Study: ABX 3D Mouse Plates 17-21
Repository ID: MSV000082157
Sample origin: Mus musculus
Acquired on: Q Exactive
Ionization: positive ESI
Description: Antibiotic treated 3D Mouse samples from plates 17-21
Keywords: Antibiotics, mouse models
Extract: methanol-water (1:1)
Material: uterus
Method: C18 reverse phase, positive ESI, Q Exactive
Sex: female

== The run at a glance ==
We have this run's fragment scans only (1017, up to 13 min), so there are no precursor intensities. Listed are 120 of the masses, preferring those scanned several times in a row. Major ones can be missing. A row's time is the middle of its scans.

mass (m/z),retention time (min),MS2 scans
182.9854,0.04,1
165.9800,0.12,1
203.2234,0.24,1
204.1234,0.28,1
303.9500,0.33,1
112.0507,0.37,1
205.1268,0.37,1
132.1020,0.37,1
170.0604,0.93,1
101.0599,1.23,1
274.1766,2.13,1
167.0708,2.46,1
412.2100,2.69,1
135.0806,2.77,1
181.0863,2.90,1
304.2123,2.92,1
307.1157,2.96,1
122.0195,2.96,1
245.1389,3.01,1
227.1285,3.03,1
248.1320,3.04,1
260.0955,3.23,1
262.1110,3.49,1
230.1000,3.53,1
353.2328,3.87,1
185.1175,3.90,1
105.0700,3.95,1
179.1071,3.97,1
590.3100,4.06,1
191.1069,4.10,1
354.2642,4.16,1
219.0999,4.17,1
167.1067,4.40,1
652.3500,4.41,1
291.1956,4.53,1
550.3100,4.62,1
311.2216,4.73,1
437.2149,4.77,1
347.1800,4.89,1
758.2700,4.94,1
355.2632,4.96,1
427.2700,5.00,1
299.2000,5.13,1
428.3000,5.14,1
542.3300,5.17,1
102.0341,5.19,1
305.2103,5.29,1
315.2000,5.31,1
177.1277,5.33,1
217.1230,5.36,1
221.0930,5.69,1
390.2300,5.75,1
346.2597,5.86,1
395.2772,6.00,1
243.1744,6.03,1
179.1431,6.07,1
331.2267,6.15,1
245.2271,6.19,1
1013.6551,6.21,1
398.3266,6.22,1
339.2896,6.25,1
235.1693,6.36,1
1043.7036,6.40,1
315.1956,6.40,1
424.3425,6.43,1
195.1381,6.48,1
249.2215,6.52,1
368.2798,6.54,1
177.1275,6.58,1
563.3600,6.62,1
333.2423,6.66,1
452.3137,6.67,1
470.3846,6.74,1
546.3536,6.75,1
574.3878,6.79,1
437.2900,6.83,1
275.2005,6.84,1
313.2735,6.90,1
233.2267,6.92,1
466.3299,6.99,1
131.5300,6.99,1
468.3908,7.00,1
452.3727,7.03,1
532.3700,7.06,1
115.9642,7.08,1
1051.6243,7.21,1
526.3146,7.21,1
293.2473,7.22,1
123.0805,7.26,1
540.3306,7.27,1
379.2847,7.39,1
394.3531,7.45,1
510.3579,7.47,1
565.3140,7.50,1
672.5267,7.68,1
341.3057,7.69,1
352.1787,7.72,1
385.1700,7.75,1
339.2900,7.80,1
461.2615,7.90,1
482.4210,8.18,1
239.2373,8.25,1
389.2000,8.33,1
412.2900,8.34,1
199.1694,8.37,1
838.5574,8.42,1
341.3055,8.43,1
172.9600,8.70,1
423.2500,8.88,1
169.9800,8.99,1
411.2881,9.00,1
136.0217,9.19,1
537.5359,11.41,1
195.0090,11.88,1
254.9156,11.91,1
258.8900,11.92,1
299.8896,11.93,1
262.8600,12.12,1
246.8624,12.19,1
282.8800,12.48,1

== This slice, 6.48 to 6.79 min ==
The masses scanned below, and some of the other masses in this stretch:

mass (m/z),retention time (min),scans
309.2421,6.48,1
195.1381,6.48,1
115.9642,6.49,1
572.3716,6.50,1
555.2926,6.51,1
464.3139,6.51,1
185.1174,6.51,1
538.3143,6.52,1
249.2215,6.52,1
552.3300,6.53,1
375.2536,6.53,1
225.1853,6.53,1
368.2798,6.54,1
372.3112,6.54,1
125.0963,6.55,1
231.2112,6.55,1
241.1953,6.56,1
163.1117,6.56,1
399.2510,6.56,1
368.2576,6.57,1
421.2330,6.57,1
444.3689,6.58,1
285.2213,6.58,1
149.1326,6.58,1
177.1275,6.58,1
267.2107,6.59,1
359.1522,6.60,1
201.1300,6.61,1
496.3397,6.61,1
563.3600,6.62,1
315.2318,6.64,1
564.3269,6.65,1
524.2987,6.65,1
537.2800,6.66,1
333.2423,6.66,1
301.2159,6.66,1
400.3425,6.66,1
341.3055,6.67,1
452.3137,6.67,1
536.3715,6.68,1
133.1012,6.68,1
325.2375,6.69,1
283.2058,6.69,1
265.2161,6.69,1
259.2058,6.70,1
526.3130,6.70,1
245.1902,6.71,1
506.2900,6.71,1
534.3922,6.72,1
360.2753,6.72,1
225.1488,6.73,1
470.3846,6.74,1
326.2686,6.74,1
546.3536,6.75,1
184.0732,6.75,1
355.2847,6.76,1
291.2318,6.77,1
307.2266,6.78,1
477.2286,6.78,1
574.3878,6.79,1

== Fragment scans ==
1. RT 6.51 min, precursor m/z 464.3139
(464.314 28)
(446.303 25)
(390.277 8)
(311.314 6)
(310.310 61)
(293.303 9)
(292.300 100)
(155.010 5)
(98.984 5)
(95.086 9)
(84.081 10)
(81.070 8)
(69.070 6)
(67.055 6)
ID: Likely formula C23H46NO6P ([M+H]+, ion C23H47NO6P+). Estimated probability 0.98.
Peak assignments:
  m/z 464.314 C23H47NO6P+ precursor
  m/z 446.303 C23H45NO5P+ loss of H2O
  m/z 390.277 C20H41NO4P+ loss of C3H6O2
  m/z 310.310 C20H40NO+ loss of C3H7O5P
  m/z 292.300 C20H38N+ loss of C3H9O6P
  m/z 155.010 C3H8O5P+
  m/z 98.984 H4O4P+
  m/z 95.086 C7H11+
  m/z 84.081 C5H10N+
  m/z 81.070 C6H9+
  m/z 69.070 C5H9+
  m/z 67.055 C5H7+
Structure candidates for C23H46NO6P [M+H]+, most likely first:
  CCCCCC=CCC=CCCCCCCCCNCCOP(=O)(O)OCC(O)CO (in silico) 0.13
  not listed 0.87

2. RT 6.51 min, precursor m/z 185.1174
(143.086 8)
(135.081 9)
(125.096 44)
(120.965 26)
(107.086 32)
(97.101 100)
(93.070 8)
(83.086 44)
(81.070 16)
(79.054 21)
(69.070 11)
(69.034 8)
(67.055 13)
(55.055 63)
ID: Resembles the [M+H-H2O]+ spectrum of Azelaic acid (O=C(O)CCCCCCCC(=O)O, m/z 171.1016); the precursor differs by +CH2. That gives C10H17O3+. Probably one more CH2 (methylated form or homolog); the site is not known. The formula is firmer than the structure.
Peak assignments:
  m/z 135.081 C9H11O+
  m/z 125.096 C8H13O+ loss of C2H4O2
  m/z 107.086 C8H11+ loss of C2H6O3
  m/z 97.101 C7H13+ loss of C3H4O3
  m/z 93.070 C7H9+ loss of C3H8O3
  m/z 83.086 C6H11+ loss of C4H6O3
  m/z 81.070 C6H9+ loss of C4H8O3
  m/z 79.054 C6H7+ loss of C4H10O3
  m/z 69.070 C5H9+ loss of C5H8O3
  m/z 69.034 C4H5O+ loss of C6H12O2
  m/z 67.055 C5H7+ loss of C5H10O3
  m/z 55.055 C4H7+ loss of C6H10O3

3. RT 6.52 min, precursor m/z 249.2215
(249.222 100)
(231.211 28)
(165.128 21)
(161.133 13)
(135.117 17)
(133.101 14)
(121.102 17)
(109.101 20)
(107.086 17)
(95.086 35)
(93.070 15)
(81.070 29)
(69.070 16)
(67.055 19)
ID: Ion formula C17H29O+; adduct and structure open. Estimated probability 0.99.
Peak assignments:
  m/z 249.222 C17H29O+ precursor
  m/z 231.211 C17H27+ loss of H2O
  m/z 165.128 C11H17O+ loss of C6H12
  m/z 161.133 C12H17+ loss of C5H12O
  m/z 135.117 C10H15+ loss of C7H14O
  m/z 133.101 C10H13+ loss of C7H16O
  m/z 121.102 C9H13+ loss of C8H16O
  m/z 109.101 C8H13+ loss of C9H16O
  m/z 107.086 C8H11+ loss of C9H18O
  m/z 95.086 C7H11+ loss of C10H18O
  m/z 93.070 C7H9+ loss of C10H20O
  m/z 81.070 C6H9+ loss of C11H20O
  m/z 69.070 C5H9+ loss of C12H20O
  m/z 67.055 C5H7+ loss of C12H22O

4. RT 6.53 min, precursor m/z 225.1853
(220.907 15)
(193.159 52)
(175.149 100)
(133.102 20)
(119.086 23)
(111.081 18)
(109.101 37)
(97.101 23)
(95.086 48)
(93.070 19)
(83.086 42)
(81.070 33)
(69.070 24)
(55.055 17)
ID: Ion formula C14H25O2+; adduct and structure open. Estimated probability 0.98.
Peak assignments:
  m/z 193.159 C13H21O+ loss of CH4O
  m/z 175.149 C13H19+
  m/z 119.086 C9H11+
  m/z 111.081 C7H11O+ loss of C7H14O
  m/z 109.101 C8H13+ loss of C6H12O2
  m/z 97.101 C7H13+ loss of C7H12O2
  m/z 95.086 C7H11+ loss of C7H14O2
  m/z 93.070 C7H9+ loss of C7H16O2
  m/z 83.086 C6H11+ loss of C8H14O2
  m/z 81.070 C6H9+ loss of C8H16O2
  m/z 69.070 C5H9+ loss of C9H16O2
  m/z 55.055 C4H7+ loss of C10H18O2

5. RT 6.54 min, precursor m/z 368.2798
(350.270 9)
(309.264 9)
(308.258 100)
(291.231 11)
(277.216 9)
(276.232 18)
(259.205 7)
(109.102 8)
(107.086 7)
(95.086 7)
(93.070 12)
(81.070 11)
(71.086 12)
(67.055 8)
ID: Ion formula C21H38NO4+; adduct and structure open. Estimated probability 1.00.
Peak assignments:
  m/z 350.270 C21H36NO3+ loss of H2O
  m/z 308.258 C19H34NO2+ loss of C2H4O2
  m/z 291.231 C19H31O2+ loss of C2H7NO2
  m/z 277.216 C18H29O2+ loss of C3H9NO2
  m/z 276.232 C18H30NO+ loss of C3H8O3
  m/z 259.205 C18H27O+
  m/z 109.102 C8H13+
  m/z 107.086 C8H11+
  m/z 95.086 C7H11+
  m/z 93.070 C7H9+
  m/z 81.070 C6H9+
  m/z 71.086 C5H11+
  m/z 67.055 C5H7+

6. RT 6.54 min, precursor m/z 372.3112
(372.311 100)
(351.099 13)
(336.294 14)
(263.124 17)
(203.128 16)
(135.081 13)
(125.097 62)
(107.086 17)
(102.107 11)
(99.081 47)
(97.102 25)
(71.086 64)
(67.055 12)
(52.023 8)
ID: Ion formula C21H42NO4+; adduct and structure open. Estimated probability 0.97. Class: Fatty Acyls.
Peak assignments:
  m/z 372.311 C21H42NO4+ precursor
  m/z 203.128 C10H19O4+ loss of C11H23N
  m/z 135.081 C9H11O+
  m/z 125.097 C8H13O+
  m/z 107.086 C8H11+
  m/z 99.081 C6H11O+
  m/z 97.102 C7H13+
  m/z 71.086 C5H11+
  m/z 67.055 C5H7+
Structure candidates for C21H38O4 [M+NH4]+, most likely first:
  10-O-[(E)-hex-3-enyl] 1-O-pentyl decanedioate, CCC=CCCOC(=O)CCCCCCCCC(=O)OCCCCC 0.10
  not listed 0.90

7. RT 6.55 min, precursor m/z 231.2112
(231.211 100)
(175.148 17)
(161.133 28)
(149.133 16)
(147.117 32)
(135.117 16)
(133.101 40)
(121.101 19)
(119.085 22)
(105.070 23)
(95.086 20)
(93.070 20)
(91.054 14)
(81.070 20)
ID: Ion formula C17H27+; adduct and structure open. Estimated probability 1.00.
Peak assignments:
  m/z 231.211 C17H27+ precursor
  m/z 175.148 C13H19+ loss of C4H8
  m/z 161.133 C12H17+ loss of C5H10
  m/z 149.133 C11H17+ loss of C6H10
  m/z 147.117 C11H15+ loss of C6H12
  m/z 135.117 C10H15+ loss of C7H12
  m/z 133.101 C10H13+ loss of C7H14
  m/z 121.101 C9H13+ loss of C8H14
  m/z 119.085 C9H11+ loss of C8H16
  m/z 105.070 C8H9+ loss of C9H18
  m/z 95.086 C7H11+ loss of C10H16
  m/z 93.070 C7H9+ loss of C10H18
  m/z 91.054 C7H7+ loss of C10H20
  m/z 81.070 C6H9+ loss of C11H18

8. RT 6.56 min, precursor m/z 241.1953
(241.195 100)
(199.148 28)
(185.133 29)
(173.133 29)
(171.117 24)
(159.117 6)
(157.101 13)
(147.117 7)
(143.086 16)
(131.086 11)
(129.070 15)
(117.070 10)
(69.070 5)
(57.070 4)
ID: Ion formula C18H25+; adduct and structure open. Estimated probability 0.99.
Peak assignments:
  m/z 241.195 C18H25+ precursor
  m/z 199.148 C15H19+ loss of C3H6
  m/z 185.133 C14H17+ loss of C4H8
  m/z 173.133 C13H17+ loss of C5H8
  m/z 171.117 C13H15+ loss of C5H10
  m/z 159.117 C12H15+ loss of C6H10
  m/z 157.101 C12H13+ loss of C6H12
  m/z 147.117 C11H15+ loss of C7H10
  m/z 143.086 C11H11+ loss of C7H14
  m/z 131.086 C10H11+ loss of C8H14
  m/z 129.070 C10H9+ loss of C8H16
  m/z 117.070 C9H9+ loss of C9H16
  m/z 69.070 C5H9+ loss of C13H16
  m/z 57.070 C4H9+ loss of C14H16

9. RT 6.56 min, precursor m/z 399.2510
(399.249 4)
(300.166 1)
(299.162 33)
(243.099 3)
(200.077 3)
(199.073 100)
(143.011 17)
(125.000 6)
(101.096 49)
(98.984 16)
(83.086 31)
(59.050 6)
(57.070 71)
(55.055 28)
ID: C18H39O7P, seen as [M+H]+; assigned to Tri(butoxyethyl)phosphate, CCCCOCCOP(=O)(OCCOCCCC)OCCOCCCC. Estimated probability 0.97.
Peak assignments:
  m/z 399.249 C18H40O7P+ precursor
  m/z 299.162 C12H28O6P+ from *OP(=O)(OCCOCCCC)OCCOCCCC
  m/z 199.073 C6H16O5P+
  m/z 143.011 C2H8O5P+
  m/z 125.000 C2H6O4P+
  m/z 101.096 C6H13O+ from *CCOCCCC
  m/z 98.984 H4O4P+
  m/z 83.086 C6H11+
  m/z 59.050 C3H7O+
  m/z 57.070 C4H9+ from *CCCC
  m/z 55.055 C4H7+
Structure candidates for C18H39O7P [M+H]+, most likely first:
  Tri(butoxyethyl)phosphate, CCCCOCCOP(=O)(OCCOCCCC)OCCOCCCC 0.97
  not listed 0.03

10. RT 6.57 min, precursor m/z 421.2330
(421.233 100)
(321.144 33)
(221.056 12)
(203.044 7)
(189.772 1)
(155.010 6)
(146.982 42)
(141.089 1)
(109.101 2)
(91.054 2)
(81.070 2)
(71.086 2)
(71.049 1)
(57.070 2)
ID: Comes out with scan 9, and together they fit one molecule, C18H39O7P, as [M+H]+ there and [M+Na]+ here. The ion is then C18H39NaO7P+.
Peak assignments:
  m/z 421.233 C18H39NaO7P+ precursor
  m/z 321.144 C12H27NaO6P+ loss of C6H12O
  m/z 221.056 C6H15NaO5P+
  m/z 203.044 C6H13NaO4P+
  m/z 146.982 C2H5NaO4P+
  m/z 109.101 C8H13+
  m/z 57.070 C4H9+
Structure candidates for C18H39O7P [M+Na]+, most likely first:
  Tri(butoxyethyl)phosphate, CCCCOCCOP(=O)(OCCOCCCC)OCCOCCCC 0.17
  not listed 0.83

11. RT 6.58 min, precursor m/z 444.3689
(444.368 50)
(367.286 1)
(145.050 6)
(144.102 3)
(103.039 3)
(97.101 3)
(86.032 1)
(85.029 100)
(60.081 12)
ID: Level 3: CAR 18:0;O | C25H49NO5 | [M+H]+. The places of the oxygens and of any double bond are not determined.
Peak assignments:
  m/z 444.368 C25H50NO5+ precursor
  m/z 145.050 C6H9O4+
  m/z 85.029 C4H5O2+
  m/z 60.081 C3H10N+

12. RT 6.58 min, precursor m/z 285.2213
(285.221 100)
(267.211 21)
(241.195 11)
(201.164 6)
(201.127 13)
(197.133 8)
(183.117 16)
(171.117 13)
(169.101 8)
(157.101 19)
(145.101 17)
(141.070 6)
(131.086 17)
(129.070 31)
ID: Ion formula C20H29O+; adduct and structure open. Estimated probability 1.00.
Peak assignments:
  m/z 285.221 C20H29O+ precursor
  m/z 267.211 C20H27+ loss of H2O
  m/z 241.195 C18H25+ loss of C2H4O
  m/z 201.164 C15H21+ loss of C5H8O
  m/z 201.127 C14H17O+ loss of C6H12
  m/z 197.133 C15H17+ loss of C5H12O
  m/z 183.117 C14H15+ loss of C6H14O
  m/z 171.117 C13H15+ loss of C7H14O
  m/z 169.101 C13H13+ loss of C7H16O
  m/z 157.101 C12H13+ loss of C8H16O
  m/z 145.101 C11H13+ loss of C9H16O
  m/z 141.070 C11H9+ loss of C9H20O
  m/z 131.086 C10H11+ loss of C10H18O
  m/z 129.070 C10H9+ loss of C10H20O

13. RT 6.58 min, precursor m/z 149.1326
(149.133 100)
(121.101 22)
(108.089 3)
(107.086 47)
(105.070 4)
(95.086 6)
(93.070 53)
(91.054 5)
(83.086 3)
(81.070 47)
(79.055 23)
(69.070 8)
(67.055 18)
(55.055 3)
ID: Ion formula C11H17+; adduct and structure open. Estimated probability 1.00.
Peak assignments:
  m/z 149.133 C11H17+ precursor
  m/z 121.101 C9H13+ loss of C2H4
  m/z 107.086 C8H11+ loss of C3H6
  m/z 105.070 C8H9+ loss of C3H8
  m/z 95.086 C7H11+ loss of C4H6
  m/z 93.070 C7H9+ loss of C4H8
  m/z 91.054 C7H7+ loss of C4H10
  m/z 83.086 C6H11+ loss of C5H6
  m/z 81.070 C6H9+ loss of C5H8
  m/z 79.055 C6H7+ loss of C5H10
  m/z 69.070 C5H9+ loss of C6H8
  m/z 67.055 C5H7+ loss of C6H10
  m/z 55.055 C4H7+ loss of C7H10

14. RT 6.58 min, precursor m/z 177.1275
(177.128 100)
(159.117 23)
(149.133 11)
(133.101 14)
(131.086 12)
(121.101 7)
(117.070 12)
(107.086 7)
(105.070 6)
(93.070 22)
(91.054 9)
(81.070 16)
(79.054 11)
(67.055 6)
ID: Ion formula C12H17O+; adduct and structure open. Estimated probability 1.00.
Peak assignments:
  m/z 177.128 C12H17O+ precursor
  m/z 159.117 C12H15+ loss of H2O
  m/z 149.133 C11H17+ loss of CO
  m/z 133.101 C10H13+ loss of C2H4O
  m/z 131.086 C10H11+ loss of C2H6O
  m/z 121.101 C9H13+ loss of C3H4O
  m/z 117.070 C9H9+ loss of C3H8O
  m/z 107.086 C8H11+ loss of C4H6O
  m/z 105.070 C8H9+ loss of C4H8O
  m/z 93.070 C7H9+ loss of C5H8O
  m/z 91.054 C7H7+ loss of C5H10O
  m/z 81.070 C6H9+ loss of C6H8O
  m/z 79.054 C6H7+ loss of C6H10O
  m/z 67.055 C5H7+ loss of C7H10O

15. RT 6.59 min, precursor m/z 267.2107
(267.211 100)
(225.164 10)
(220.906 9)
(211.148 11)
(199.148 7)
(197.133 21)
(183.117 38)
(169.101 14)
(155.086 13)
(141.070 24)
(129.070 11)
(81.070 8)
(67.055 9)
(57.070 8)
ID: Ion formula C20H27+; adduct and structure open. Estimated probability 0.98.
Peak assignments:
  m/z 267.211 C20H27+ precursor
  m/z 225.164 C17H21+ loss of C3H6
  m/z 211.148 C16H19+ loss of C4H8
  m/z 199.148 C15H19+ loss of C5H8
  m/z 197.133 C15H17+ loss of C5H10
  m/z 183.117 C14H15+ loss of C6H12
  m/z 169.101 C13H13+ loss of C7H14
  m/z 155.086 C12H11+ loss of C8H16
  m/z 141.070 C11H9+ loss of C9H18
  m/z 129.070 C10H9+ loss of C10H18
  m/z 81.070 C6H9+ loss of C14H18
  m/z 67.055 C5H7+
  m/z 57.070 C4H9+

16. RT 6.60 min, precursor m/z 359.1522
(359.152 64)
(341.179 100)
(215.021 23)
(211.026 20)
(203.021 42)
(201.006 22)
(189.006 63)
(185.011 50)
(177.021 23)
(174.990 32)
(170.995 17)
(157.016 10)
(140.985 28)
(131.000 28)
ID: Unknown.

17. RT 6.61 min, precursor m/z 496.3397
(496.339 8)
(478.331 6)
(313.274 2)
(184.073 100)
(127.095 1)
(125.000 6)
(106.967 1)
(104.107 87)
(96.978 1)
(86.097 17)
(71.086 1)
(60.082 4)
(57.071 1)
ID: lysophosphatidylcholine; LPC 16:0; C24H50NO7P; [M+H]+.
Peak assignments:
  m/z 496.339 C24H51NO7P+ precursor
  m/z 478.331 C24H49NO6P+ loss of H2O
  m/z 184.073 C5H15NO4P+
  m/z 125.000 C2H6O4P+
  m/z 104.107 C5H14NO+
  m/z 86.097 C5H12N+
  m/z 60.082 C3H10N+

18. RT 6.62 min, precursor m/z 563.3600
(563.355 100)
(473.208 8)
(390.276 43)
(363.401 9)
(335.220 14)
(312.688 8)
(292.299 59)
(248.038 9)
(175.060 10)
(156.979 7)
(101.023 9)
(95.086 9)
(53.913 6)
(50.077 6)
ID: Low-mass fragments fit 101.023 C4H5O3+, 95.086 C7H11+.

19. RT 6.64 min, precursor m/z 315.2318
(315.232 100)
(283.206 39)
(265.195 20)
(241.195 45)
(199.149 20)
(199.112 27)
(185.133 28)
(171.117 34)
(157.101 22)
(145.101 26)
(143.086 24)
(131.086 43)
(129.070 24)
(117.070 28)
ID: Ion formula C21H31O2+; adduct and structure open. Estimated probability 1.00.
Peak assignments:
  m/z 315.232 C21H31O2+ precursor
  m/z 283.206 C20H27O+ loss of CH4O
  m/z 265.195 C20H25+
  m/z 241.195 C18H25+ loss of C3H6O2
  m/z 199.149 C15H19+ loss of C6H12O2
  m/z 199.112 C14H15O+ loss of C7H16O
  m/z 185.133 C14H17+ loss of C7H14O2
  m/z 171.117 C13H15+ loss of C8H16O2
  m/z 157.101 C12H13+ loss of C9H18O2
  m/z 145.101 C11H13+ loss of C10H18O2
  m/z 143.086 C11H11+ loss of C10H20O2
  m/z 131.086 C10H11+ loss of C11H20O2
  m/z 129.070 C10H9+ loss of C11H22O2
  m/z 117.070 C9H9+ loss of C12H22O2

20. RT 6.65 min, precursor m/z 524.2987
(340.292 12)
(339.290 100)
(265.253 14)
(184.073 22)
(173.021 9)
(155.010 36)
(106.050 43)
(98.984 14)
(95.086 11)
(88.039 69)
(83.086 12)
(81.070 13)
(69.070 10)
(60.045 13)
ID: Tentative: LPS 18:1 (C24H46NO9P, [M+H]+). Class: lysophosphatidylserine.
Peak assignments:
  m/z 339.290 C21H39O3+ loss of C3H8NO6P
  m/z 265.253 C18H33O+
  m/z 173.021 C3H10O6P+
  m/z 155.010 C3H8O5P+
  m/z 106.050 C3H8NO3+
  m/z 98.984 H4O4P+
  m/z 88.039 C3H6NO2+
  m/z 81.070 C6H9+

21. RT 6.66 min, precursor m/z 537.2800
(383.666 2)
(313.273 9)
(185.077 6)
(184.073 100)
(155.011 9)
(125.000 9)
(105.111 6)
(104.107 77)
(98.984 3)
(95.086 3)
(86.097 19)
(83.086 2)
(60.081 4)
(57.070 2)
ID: Low-mass fragments fit 104.107 C5H14NO+, 86.097 C5H12N+. Often a marker: 104.107 (choline); isomers are possible.

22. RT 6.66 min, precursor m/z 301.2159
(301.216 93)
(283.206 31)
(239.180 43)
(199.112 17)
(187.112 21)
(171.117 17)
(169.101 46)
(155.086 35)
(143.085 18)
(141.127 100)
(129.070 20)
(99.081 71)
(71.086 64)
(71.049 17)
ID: Ion formula C20H29O2+; adduct and structure open. Estimated probability 0.99.
Peak assignments:
  m/z 301.216 C20H29O2+ precursor
  m/z 283.206 C20H27O+ loss of H2O
  m/z 239.180 C18H23+ loss of C2H6O2
  m/z 199.112 C14H15O+ loss of C6H14O
  m/z 187.112 C13H15O+ loss of C7H14O
  m/z 171.117 C13H15+ loss of C7H14O2
  m/z 169.101 C13H13+ loss of C7H16O2
  m/z 155.086 C12H11+ loss of C8H18O2
  m/z 143.085 C11H11+ loss of C9H18O2
  m/z 141.127 C9H17O+ loss of C11H12O
  m/z 129.070 C10H9+ loss of C10H20O2
  m/z 99.081 C6H11O+
  m/z 71.086 C5H11+
  m/z 71.049 C4H7O+

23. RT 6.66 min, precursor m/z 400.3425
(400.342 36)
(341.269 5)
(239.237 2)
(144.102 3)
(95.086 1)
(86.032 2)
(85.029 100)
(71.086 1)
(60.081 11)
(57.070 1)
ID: Ion formula C23H46NO4+; adduct and structure open. Estimated probability 1.00. Class: Fatty Acyls.
Peak assignments:
  m/z 400.342 C23H46NO4+ precursor
  m/z 341.269 C20H37O4+ loss of C3H9N
  m/z 85.029 C4H5O2+
  m/z 60.081 C3H10N+

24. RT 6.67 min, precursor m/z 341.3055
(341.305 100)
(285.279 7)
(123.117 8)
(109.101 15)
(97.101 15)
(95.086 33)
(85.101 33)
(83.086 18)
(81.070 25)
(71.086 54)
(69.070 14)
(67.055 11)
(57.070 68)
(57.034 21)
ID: Ion formula C21H41O3+; adduct and structure open. Estimated probability 1.00.
Peak assignments:
  m/z 341.305 C21H41O3+ precursor
  m/z 285.279 C18H37O2+ loss of C3H4O
  m/z 123.117 C9H15+
  m/z 109.101 C8H13+
  m/z 97.101 C7H13+
  m/z 95.086 C7H11+
  m/z 85.101 C6H13+
  m/z 83.086 C6H11+
  m/z 81.070 C6H9+
  m/z 71.086 C5H11+
  m/z 69.070 C5H9+
  m/z 67.055 C5H7+
  m/z 57.070 C4H9+
  m/z 57.034 C3H5O+

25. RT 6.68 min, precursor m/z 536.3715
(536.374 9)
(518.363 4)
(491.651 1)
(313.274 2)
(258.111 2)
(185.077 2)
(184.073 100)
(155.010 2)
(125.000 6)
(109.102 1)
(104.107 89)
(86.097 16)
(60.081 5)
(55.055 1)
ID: [M+H]+ of LPC 19:1, C27H54NO7P (rule-based lipid annotation).
Peak assignments:
  m/z 536.374 C27H55NO7P+ precursor
  m/z 184.073 C5H15NO4P+
  m/z 125.000 C2H6O4P+
  m/z 104.107 C5H14NO+
  m/z 86.097 C5H12N+
  m/z 60.081 C3H10N+

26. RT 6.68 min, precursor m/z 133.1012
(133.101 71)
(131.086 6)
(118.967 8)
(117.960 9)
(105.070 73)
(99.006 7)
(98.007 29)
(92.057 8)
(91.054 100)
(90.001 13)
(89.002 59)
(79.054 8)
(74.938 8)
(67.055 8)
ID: Ion formula C10H13+; adduct and structure open. Estimated probability 1.00.
Peak assignments:
  m/z 133.101 C10H13+ precursor
  m/z 105.070 C8H9+ loss of C2H4
  m/z 91.054 C7H7+ loss of C3H6
  m/z 79.054 C6H7+ loss of C4H6
  m/z 67.055 C5H7+ loss of C5H6

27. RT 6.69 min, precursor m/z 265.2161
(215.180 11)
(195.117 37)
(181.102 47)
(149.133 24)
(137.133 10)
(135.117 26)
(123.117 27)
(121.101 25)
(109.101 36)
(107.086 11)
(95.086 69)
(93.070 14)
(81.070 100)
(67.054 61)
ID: Ion formula C17H29O2+; adduct and structure open. Estimated probability 1.00. Class: Fatty Acyls.
Peak assignments:
  m/z 215.180 C16H23+
  m/z 149.133 C11H17+ loss of C6H12O2
  m/z 137.133 C10H17+ loss of C7H12O2
  m/z 135.117 C10H15+ loss of C7H14O2
  m/z 123.117 C9H15+ loss of C8H14O2
  m/z 121.101 C9H13+ loss of C8H16O2
  m/z 109.101 C8H13+ loss of C9H16O2
  m/z 107.086 C8H11+ loss of C9H18O2
  m/z 95.086 C7H11+ loss of C10H18O2
  m/z 93.070 C7H9+ loss of C10H20O2
  m/z 81.070 C6H9+ loss of C11H20O2
  m/z 67.054 C5H7+ loss of C12H22O2

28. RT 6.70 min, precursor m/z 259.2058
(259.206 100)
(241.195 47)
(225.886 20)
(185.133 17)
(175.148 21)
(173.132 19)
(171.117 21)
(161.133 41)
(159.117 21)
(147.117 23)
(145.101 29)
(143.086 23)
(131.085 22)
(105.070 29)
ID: Ion formula C18H27O+; adduct and structure open. Estimated probability 1.00. Class: Fatty Acyls.
Peak assignments:
  m/z 259.206 C18H27O+ precursor
  m/z 241.195 C18H25+ loss of H2O
  m/z 185.133 C14H17+ loss of C4H10O
  m/z 175.148 C13H19+ loss of C5H8O
  m/z 173.132 C13H17+ loss of C5H10O
  m/z 171.117 C13H15+ loss of C5H12O
  m/z 161.133 C12H17+ loss of C6H10O
  m/z 159.117 C12H15+ loss of C6H12O
  m/z 147.117 C11H15+ loss of C7H12O
  m/z 145.101 C11H13+ loss of C7H14O
  m/z 143.086 C11H11+ loss of C7H16O
  m/z 131.085 C10H11+ loss of C8H16O
  m/z 105.070 C8H9+ loss of C10H18O

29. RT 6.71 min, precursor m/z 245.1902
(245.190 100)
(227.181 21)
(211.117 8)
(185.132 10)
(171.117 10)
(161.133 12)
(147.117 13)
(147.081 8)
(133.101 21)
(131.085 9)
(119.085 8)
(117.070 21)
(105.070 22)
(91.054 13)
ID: Ion formula C17H25O+; adduct and structure open. Estimated probability 1.00.
Peak assignments:
  m/z 245.190 C17H25O+ precursor
  m/z 227.181 C17H23+ loss of H2O
  m/z 185.132 C14H17+ loss of C3H8O
  m/z 171.117 C13H15+ loss of C4H10O
  m/z 161.133 C12H17+ loss of C5H8O
  m/z 147.117 C11H15+ loss of C6H10O
  m/z 147.081 C10H11O+ loss of C7H14
  m/z 133.101 C10H13+ loss of C7H12O
  m/z 131.085 C10H11+ loss of C7H14O
  m/z 119.085 C9H11+ loss of C8H14O
  m/z 117.070 C9H9+ loss of C8H16O
  m/z 105.070 C8H9+ loss of C9H16O
  m/z 91.054 C7H7+ loss of C10H18O

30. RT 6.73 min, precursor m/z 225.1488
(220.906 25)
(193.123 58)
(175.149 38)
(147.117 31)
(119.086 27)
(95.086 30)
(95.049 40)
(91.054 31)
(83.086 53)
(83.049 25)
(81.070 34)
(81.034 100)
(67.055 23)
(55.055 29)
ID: Likely formula C13H20O3 ([M+H]+, ion C13H21O3+). Estimated probability 0.99.
Peak assignments:
  m/z 193.123 C12H17O2+ loss of CH4O
  m/z 147.117 C11H15+ loss of C2H6O3
  m/z 119.086 C9H11+ loss of C4H10O3
  m/z 95.086 C7H11+ loss of C6H10O3
  m/z 95.049 C6H7O+ loss of C7H14O2
  m/z 91.054 C7H7+ loss of C6H14O3
  m/z 83.086 C6H11+ loss of C7H10O3
  m/z 83.049 C5H7O+ loss of C8H14O2
  m/z 81.070 C6H9+ loss of C7H12O3
  m/z 81.034 C5H5O+ loss of C8H16O2
  m/z 67.055 C5H7+ loss of C8H14O3
  m/z 55.055 C4H7+ loss of C9H14O3
Structure candidates for C13H20O3 [M+H]+, most likely first:
  methyl 8-(furan-2-yl)octanoate, COC(=O)CCCCCCCc1ccco1 0.44
  1-(furan-2-yl)-6-methoxy-6-methylheptan-3-one, COC(C)(C)CCC(=O)CCc1ccco1 0.04
  not listed 0.52

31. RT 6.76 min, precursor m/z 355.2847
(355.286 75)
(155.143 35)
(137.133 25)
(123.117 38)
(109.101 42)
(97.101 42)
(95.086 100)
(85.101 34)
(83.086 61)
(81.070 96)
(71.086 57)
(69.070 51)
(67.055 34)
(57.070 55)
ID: Ion formula C21H39O4+; adduct and structure open. Estimated probability 1.00.
Peak assignments:
  m/z 355.286 C21H39O4+ precursor
  m/z 155.143 C10H19O+
  m/z 137.133 C10H17+
  m/z 123.117 C9H15+
  m/z 109.101 C8H13+
  m/z 97.101 C7H13+
  m/z 95.086 C7H11+
  m/z 85.101 C6H13+
  m/z 83.086 C6H11+
  m/z 81.070 C6H9+
  m/z 71.086 C5H11+
  m/z 69.070 C5H9+
  m/z 67.055 C5H7+
  m/z 57.070 C4H9+

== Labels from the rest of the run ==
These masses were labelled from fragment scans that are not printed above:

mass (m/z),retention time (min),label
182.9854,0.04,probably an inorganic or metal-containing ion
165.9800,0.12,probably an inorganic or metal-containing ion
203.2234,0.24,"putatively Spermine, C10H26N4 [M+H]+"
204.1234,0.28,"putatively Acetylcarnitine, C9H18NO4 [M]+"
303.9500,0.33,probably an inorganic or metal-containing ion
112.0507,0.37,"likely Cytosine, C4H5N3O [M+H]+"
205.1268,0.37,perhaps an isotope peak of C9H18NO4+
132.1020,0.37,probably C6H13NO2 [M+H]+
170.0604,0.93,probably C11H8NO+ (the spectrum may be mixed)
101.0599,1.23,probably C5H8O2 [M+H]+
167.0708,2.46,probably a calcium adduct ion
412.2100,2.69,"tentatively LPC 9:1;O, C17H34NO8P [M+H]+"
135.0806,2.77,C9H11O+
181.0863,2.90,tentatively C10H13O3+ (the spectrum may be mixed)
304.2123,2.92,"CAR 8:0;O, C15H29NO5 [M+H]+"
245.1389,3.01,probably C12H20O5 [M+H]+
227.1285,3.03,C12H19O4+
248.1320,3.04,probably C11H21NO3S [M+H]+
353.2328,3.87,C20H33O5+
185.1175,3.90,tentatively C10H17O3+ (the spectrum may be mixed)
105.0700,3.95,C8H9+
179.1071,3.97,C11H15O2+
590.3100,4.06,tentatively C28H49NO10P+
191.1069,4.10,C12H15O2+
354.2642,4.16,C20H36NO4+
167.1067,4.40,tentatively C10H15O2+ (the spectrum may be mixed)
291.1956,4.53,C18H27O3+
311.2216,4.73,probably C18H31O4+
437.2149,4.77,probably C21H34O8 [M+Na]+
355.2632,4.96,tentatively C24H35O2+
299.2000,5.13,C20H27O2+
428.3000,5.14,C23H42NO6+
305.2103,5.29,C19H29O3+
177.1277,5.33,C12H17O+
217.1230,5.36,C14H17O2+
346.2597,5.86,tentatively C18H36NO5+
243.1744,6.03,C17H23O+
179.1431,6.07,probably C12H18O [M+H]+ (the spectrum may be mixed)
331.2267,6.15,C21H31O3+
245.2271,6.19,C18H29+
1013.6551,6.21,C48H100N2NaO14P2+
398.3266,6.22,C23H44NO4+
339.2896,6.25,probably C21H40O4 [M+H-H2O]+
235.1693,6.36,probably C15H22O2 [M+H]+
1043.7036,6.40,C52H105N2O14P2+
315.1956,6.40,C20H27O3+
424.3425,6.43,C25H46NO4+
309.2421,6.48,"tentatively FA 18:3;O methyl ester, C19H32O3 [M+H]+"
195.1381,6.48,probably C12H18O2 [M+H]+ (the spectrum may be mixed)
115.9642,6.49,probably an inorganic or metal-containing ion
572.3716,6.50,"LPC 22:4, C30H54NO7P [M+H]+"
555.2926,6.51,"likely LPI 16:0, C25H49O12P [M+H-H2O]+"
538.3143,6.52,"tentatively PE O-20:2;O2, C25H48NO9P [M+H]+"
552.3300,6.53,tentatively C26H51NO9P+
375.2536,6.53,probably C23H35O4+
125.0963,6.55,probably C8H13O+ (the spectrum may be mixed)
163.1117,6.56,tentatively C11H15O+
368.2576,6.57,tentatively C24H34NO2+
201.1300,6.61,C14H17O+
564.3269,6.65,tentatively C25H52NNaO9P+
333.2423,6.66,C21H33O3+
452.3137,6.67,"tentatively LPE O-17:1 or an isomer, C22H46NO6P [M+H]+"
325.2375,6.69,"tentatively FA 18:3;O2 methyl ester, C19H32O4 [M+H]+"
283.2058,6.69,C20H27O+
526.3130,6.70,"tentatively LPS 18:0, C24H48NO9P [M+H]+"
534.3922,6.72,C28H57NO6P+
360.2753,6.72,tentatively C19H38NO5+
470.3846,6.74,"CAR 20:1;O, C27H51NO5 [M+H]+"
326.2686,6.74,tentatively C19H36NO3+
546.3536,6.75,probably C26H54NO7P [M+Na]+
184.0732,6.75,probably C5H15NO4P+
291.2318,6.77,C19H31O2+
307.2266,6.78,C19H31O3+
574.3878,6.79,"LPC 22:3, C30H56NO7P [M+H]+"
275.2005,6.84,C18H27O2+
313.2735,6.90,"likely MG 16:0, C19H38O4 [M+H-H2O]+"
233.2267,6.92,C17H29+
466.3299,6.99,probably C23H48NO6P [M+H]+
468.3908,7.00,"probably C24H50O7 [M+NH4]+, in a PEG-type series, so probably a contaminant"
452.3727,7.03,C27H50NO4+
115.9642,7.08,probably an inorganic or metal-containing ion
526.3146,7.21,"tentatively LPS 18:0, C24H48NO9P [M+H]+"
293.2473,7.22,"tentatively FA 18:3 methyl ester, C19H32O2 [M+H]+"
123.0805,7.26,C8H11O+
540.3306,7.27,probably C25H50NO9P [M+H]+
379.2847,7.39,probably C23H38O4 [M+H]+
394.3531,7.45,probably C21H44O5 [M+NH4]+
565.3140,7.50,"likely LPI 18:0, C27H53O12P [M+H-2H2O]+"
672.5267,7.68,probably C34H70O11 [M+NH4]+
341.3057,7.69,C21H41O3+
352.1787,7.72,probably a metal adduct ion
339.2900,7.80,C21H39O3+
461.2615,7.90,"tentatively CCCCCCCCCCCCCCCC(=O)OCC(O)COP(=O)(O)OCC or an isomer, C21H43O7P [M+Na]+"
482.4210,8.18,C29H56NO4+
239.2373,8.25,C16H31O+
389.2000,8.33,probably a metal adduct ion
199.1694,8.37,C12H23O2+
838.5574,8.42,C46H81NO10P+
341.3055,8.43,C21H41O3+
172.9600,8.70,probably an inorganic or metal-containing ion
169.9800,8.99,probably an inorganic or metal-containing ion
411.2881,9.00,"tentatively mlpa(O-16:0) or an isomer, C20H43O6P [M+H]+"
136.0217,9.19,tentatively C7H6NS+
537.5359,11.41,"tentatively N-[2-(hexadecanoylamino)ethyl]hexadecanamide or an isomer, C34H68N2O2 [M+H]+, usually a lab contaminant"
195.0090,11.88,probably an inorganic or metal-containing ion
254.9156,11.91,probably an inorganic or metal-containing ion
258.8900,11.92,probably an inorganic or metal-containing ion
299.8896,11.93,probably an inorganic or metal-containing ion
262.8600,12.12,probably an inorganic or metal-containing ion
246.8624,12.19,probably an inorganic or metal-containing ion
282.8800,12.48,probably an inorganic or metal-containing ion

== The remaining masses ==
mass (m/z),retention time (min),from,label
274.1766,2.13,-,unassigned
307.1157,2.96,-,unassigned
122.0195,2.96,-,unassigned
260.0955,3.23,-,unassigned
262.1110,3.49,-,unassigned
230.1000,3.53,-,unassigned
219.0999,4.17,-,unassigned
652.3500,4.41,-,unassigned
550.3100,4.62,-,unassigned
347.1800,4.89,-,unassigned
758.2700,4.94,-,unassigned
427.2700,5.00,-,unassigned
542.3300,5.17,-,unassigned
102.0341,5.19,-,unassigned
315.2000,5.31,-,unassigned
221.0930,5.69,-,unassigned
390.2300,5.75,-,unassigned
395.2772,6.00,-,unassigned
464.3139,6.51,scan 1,probably C23H46NO6P [M+H]+
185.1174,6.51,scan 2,C10H17O3+
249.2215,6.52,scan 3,C17H29O+
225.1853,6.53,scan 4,C14H25O2+
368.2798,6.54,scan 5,C21H38NO4+
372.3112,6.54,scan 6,C21H42NO4+
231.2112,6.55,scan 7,C17H27+
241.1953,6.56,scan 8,C18H25+
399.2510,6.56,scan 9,"Tri(butoxyethyl)phosphate, C18H39O7P [M+H]+, usually a lab contaminant"
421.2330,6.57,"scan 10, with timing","probably [M+Na]+ of the molecule that gives 399.2510 (Tri(butoxyethyl)phosphate), usually a lab contaminant"
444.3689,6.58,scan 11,"CAR 18:0;O, C25H49NO5 [M+H]+"
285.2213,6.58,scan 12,C20H29O+
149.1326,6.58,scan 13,C11H17+
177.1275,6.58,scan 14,C12H17O+
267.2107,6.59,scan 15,C20H27+
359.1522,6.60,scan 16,unassigned
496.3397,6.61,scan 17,"LPC 16:0, C24H50NO7P [M+H]+"
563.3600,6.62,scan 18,unassigned
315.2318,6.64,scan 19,C21H31O2+
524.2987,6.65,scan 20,"tentatively LPS 18:1 or an isomer, C24H46NO9P [M+H]+"
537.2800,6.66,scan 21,unassigned
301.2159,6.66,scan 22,C20H29O2+
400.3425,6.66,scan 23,C23H46NO4+
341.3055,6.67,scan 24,C21H41O3+
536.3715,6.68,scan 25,"LPC 19:1, C27H54NO7P [M+H]+"
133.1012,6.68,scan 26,C10H13+
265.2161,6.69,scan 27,C17H29O2+
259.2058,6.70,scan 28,C18H27O+
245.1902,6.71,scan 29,C17H25O+
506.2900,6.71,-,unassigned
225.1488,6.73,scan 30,probably C13H20O3 [M+H]+
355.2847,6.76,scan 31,C21H39O4+
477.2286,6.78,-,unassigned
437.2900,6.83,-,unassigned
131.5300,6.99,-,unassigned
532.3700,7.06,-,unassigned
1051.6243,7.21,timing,probably [2M+H]+ of the molecule that gives 526.3146 (tentatively LPS 18:0)
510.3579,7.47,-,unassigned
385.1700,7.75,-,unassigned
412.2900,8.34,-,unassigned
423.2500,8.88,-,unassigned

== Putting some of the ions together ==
- At 6.56 min, 2 masses probably come from one molecule, Tri(butoxyethyl)phosphate (C18H39O7P), usually a lab contaminant: 399.2510 [M+H]+ and 421.2330 [M+Na]+.
- At 7.21 min, 2 masses probably come from one molecule, tentatively LPS 18:0 (C24H48NO9P): 526.3146 [M+H]+ and 1051.6243 [2M+H]+.